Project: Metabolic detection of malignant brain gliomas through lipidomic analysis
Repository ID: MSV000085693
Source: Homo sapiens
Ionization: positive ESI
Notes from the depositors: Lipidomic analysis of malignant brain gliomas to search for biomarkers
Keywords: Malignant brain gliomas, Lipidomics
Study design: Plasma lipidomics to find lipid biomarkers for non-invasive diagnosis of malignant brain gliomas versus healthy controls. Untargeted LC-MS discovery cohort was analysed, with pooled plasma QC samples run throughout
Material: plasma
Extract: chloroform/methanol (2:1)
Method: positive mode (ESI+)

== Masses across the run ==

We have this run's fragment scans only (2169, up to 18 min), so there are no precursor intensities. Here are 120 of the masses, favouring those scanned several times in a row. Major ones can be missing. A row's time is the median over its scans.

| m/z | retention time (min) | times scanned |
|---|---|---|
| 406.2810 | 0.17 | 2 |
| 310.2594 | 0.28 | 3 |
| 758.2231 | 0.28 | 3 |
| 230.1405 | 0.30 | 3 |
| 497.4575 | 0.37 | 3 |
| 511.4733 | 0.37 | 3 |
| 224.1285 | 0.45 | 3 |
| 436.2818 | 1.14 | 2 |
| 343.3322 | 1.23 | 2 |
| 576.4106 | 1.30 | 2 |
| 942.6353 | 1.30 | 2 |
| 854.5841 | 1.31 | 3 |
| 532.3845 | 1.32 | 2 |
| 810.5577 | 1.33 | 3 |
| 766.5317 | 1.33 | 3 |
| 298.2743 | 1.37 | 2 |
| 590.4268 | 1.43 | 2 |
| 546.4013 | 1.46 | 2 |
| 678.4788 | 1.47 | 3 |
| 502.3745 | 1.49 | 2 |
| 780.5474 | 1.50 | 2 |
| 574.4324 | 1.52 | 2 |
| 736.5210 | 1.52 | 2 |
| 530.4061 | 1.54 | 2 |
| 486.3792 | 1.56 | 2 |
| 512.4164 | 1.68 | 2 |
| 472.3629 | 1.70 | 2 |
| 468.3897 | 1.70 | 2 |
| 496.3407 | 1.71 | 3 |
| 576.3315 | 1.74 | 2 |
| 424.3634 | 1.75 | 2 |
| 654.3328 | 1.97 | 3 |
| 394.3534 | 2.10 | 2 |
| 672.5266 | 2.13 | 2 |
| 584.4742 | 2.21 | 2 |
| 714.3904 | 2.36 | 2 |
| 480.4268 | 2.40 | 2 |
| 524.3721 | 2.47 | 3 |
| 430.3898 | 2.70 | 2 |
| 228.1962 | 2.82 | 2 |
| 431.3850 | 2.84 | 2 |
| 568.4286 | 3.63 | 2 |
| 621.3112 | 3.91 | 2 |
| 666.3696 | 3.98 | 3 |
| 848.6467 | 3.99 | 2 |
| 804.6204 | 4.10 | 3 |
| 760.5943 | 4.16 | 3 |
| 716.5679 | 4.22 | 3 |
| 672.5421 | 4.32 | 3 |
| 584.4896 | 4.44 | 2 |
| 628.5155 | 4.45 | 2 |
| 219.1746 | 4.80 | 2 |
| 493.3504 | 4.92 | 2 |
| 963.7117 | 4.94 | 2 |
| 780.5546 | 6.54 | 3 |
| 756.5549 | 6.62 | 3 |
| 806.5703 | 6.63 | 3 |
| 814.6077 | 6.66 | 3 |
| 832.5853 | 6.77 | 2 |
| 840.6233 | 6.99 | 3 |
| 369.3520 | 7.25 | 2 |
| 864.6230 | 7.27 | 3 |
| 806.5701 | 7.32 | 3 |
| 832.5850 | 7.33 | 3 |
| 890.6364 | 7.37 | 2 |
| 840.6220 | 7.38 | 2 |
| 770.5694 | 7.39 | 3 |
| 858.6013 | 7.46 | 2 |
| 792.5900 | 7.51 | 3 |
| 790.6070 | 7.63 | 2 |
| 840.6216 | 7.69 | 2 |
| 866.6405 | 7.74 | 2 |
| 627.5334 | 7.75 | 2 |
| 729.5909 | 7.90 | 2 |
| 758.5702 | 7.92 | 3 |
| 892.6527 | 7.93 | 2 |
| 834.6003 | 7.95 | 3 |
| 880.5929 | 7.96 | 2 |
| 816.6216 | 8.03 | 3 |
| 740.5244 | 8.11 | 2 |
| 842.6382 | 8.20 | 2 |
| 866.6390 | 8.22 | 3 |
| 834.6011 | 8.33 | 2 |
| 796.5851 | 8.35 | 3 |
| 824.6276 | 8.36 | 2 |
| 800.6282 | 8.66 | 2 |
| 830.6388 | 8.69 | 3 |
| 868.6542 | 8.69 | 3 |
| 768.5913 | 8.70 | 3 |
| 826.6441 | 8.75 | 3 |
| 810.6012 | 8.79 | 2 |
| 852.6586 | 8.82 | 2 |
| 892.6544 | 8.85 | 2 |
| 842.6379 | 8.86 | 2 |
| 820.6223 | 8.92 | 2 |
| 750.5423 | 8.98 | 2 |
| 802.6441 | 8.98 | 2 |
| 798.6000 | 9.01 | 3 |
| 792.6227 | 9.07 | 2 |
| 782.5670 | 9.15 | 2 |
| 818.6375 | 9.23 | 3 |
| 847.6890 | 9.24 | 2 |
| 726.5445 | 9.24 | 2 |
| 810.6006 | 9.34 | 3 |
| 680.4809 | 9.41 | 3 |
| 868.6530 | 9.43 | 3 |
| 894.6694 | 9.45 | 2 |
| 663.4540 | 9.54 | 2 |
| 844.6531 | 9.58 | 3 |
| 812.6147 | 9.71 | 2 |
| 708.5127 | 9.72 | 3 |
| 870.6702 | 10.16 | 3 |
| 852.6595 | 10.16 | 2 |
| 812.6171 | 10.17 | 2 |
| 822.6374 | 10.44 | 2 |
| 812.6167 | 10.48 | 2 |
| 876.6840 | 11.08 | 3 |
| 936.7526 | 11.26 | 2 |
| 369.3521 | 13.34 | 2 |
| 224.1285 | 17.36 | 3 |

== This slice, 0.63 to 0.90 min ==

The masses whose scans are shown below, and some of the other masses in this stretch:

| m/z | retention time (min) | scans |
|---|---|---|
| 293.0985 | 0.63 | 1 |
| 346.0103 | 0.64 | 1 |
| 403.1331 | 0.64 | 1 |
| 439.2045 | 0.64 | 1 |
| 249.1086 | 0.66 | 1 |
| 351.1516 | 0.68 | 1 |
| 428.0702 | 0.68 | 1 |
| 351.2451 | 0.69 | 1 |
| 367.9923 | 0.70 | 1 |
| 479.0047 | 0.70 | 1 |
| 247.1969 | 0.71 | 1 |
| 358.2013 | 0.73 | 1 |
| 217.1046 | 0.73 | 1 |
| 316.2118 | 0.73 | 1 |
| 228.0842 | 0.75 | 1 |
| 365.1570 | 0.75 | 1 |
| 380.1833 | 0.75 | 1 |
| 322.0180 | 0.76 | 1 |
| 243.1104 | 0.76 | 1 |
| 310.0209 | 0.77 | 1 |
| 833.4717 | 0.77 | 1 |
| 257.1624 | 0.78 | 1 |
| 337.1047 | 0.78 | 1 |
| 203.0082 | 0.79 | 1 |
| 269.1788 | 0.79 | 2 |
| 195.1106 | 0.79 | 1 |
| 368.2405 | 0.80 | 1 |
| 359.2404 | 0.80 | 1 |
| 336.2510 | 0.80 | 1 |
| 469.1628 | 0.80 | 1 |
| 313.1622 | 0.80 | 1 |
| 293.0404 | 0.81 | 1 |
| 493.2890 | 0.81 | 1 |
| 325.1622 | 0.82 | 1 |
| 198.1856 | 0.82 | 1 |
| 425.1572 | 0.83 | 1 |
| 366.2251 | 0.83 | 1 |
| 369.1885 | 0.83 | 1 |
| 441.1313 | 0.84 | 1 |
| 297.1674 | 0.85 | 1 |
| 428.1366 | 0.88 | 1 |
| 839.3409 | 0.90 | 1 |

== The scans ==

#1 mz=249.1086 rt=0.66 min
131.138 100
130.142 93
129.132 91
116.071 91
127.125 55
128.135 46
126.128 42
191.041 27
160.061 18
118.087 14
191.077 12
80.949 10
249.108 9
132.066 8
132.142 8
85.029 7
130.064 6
Tentative composition C9H17N2O6+. Another ion of the same compound would help confirm this.

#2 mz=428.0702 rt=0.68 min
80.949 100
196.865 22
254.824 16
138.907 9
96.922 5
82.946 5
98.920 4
Reads as inorganic or metal-containing ion.

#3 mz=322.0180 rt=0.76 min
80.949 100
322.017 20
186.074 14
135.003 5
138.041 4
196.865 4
Reads as inorganic or metal-containing ion.

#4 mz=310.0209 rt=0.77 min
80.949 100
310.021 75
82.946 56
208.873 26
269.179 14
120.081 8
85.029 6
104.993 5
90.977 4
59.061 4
Small ions: 85.029 C4H5O2+.

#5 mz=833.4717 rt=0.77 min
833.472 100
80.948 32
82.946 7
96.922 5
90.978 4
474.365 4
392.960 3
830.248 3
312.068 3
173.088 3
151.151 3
Tentative composition C36H74NaO19+. Another ion of the same compound would help confirm this.

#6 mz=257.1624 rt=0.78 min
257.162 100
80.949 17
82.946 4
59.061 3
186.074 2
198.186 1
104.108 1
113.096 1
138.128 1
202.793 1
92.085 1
Ion formula C14H22N2NaO+; adduct and structure open. Another ion of the same compound would help confirm this.

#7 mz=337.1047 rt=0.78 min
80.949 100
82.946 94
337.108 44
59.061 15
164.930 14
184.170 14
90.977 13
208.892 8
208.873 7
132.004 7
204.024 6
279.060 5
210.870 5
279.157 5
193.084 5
Tentative composition C18H18NaO5+. This spectrum alone may not be enough to confirm it.

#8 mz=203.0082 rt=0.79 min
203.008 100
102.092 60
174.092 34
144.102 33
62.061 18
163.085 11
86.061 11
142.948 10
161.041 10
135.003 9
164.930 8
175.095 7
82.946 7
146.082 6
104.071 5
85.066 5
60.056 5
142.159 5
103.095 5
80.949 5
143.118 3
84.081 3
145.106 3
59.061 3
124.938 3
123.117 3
Not annotated.

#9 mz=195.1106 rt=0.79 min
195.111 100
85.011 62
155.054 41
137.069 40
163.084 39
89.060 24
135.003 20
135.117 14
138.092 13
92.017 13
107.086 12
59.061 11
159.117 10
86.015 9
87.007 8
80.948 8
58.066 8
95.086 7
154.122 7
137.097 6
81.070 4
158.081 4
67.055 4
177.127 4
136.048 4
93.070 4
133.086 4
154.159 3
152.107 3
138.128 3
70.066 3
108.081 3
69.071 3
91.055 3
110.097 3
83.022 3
Losses from the precursor: CH4O to 163.084. Small ions: 95.086 C7H11+, 89.060 C4H9O2+, 81.070 C6H9+, 70.066 C4H8N+, 67.055 C5H7+, 59.061 C2H7N2+, 58.066 C3H8N+.

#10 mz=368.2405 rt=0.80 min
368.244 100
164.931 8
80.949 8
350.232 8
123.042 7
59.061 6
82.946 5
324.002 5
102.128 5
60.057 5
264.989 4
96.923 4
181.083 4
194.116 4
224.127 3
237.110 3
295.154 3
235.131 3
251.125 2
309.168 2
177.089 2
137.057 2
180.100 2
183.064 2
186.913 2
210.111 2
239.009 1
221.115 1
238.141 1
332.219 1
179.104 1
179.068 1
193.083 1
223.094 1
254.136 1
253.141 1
Losses from the precursor: H2O to 350.232, C3H9N to 309.168. Small ions: 102.128 C6H16N+.

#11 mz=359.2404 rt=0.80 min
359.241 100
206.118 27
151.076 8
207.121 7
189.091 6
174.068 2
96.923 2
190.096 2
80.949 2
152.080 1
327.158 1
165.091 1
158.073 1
Ion formula C17H36NaO6+; adduct and structure open. Another ion of the same compound would help confirm this.

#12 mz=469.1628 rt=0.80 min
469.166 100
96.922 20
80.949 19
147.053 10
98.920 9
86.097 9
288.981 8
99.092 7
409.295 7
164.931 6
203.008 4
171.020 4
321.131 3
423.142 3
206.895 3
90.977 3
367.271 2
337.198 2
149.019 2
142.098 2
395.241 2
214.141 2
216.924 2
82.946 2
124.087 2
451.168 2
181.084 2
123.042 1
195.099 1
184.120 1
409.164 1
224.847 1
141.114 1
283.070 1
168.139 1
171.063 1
Small ions: 142.098 C6H12N3O+, 141.114 C6H13N4+, 124.087 C6H10N3+, 99.092 C5H11N2+, 86.097 C5H12N+.

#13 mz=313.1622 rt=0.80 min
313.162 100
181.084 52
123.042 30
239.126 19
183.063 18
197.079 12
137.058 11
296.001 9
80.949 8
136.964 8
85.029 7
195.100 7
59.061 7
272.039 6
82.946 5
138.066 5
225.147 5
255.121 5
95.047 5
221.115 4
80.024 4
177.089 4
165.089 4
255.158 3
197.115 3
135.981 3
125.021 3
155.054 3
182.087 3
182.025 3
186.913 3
Formula candidates: C14H26NaO6+, score 0.09. Small ions: 85.029 C4H5O2+, 80.024 C3H2N3+.

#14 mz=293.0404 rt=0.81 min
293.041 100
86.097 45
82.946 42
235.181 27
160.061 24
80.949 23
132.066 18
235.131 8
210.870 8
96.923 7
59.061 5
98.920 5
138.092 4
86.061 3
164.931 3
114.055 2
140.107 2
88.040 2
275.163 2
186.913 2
Small ions: 114.055 C5H8NO2+, 86.097 C5H12N+, 86.061 C4H8NO+.

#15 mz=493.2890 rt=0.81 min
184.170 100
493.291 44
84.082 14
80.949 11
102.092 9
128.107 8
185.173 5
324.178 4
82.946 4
Small ions: 128.107 C7H14NO+, 102.092 C5H12NO+, 84.082 C5H10N+.

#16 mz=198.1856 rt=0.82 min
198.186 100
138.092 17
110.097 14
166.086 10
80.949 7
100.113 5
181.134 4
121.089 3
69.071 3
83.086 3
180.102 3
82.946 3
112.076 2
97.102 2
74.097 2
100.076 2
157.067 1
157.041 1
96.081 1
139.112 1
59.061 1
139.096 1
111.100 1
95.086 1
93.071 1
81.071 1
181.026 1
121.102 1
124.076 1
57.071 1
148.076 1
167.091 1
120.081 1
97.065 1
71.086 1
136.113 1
Tentative composition C12H24NO+.

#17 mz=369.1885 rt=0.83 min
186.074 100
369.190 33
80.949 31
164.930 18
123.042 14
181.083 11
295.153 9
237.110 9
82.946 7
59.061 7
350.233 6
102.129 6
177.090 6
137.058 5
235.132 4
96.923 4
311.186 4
Tentative composition C17H30NaO7+. This spectrum alone may not be enough to confirm it.

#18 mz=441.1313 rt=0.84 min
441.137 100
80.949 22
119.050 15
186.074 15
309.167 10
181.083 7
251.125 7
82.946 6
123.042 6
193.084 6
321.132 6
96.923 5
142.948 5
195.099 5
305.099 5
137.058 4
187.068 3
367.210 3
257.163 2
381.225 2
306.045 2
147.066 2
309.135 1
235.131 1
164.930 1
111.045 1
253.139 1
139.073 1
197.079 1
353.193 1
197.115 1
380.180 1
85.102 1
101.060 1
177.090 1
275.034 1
Small ions: 147.066 C6H11O4+, 111.045 C6H7O2+, 101.060 C5H9O2+, 85.102 C6H13+.

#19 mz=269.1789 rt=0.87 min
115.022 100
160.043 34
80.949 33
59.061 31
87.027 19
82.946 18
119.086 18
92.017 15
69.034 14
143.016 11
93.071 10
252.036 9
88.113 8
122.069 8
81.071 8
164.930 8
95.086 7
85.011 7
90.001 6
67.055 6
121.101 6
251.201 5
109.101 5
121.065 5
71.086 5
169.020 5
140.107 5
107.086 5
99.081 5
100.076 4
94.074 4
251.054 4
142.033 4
Small ions: 121.101 C9H13+, 119.086 C9H11+, 109.101 C8H13+, 95.086 C7H11+, 93.071 C7H9+, 88.113 C5H14N+, 81.071 C6H9+, 71.086 C5H11+, 69.034 C4H5O+, 67.055 C5H7+.

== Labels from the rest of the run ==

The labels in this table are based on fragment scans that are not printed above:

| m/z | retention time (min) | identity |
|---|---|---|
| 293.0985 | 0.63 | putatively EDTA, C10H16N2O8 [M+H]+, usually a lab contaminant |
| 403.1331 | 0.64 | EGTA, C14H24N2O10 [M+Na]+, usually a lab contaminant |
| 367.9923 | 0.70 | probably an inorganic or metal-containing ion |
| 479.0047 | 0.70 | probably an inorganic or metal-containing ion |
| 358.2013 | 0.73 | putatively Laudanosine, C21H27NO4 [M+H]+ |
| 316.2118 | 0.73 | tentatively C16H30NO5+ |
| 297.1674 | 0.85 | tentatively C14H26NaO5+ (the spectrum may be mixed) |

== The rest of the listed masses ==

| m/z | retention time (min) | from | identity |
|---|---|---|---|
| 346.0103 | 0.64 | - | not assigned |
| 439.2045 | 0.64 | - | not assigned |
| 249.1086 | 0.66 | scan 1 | tentatively C9H17N2O6+ |
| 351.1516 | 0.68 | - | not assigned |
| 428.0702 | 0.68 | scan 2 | probably an inorganic or metal-containing ion |
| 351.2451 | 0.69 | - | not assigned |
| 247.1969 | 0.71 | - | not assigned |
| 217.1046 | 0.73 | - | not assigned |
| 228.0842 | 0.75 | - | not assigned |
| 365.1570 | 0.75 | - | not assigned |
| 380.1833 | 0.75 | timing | probably [M+Na]+ of the molecule that gives 358.2013 (putatively Laudanosine) |
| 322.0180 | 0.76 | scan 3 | probably an inorganic or metal-containing ion |
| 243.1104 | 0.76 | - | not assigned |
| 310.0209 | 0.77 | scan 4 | not assigned |
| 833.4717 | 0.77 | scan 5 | tentatively C36H74NaO19+ |
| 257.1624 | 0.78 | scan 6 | probably C14H22N2NaO+ |
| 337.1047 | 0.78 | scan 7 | tentatively C18H18NaO5+ |
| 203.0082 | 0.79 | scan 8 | not assigned |
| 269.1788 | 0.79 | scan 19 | not assigned |
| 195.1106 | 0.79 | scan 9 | not assigned |
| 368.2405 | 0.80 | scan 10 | not assigned |
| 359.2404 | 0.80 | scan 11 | probably C17H36NaO6+ |
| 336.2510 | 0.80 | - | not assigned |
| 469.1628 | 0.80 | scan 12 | not assigned |
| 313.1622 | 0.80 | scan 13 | not assigned |
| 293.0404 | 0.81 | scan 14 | not assigned |
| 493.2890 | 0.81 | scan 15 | not assigned |
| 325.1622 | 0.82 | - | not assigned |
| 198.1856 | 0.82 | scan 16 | tentatively C12H24NO+ |
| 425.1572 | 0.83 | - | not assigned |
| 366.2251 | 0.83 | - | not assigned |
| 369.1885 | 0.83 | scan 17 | tentatively C17H30NaO7+ |
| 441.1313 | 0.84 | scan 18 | not assigned |
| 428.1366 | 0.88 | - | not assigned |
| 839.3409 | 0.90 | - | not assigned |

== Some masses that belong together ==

- At 0.73 min, 2 masses probably come from one molecule, putatively Laudanosine (C21H27NO4): 358.2013 [M+H]+ and 380.1833 [M+Na]+.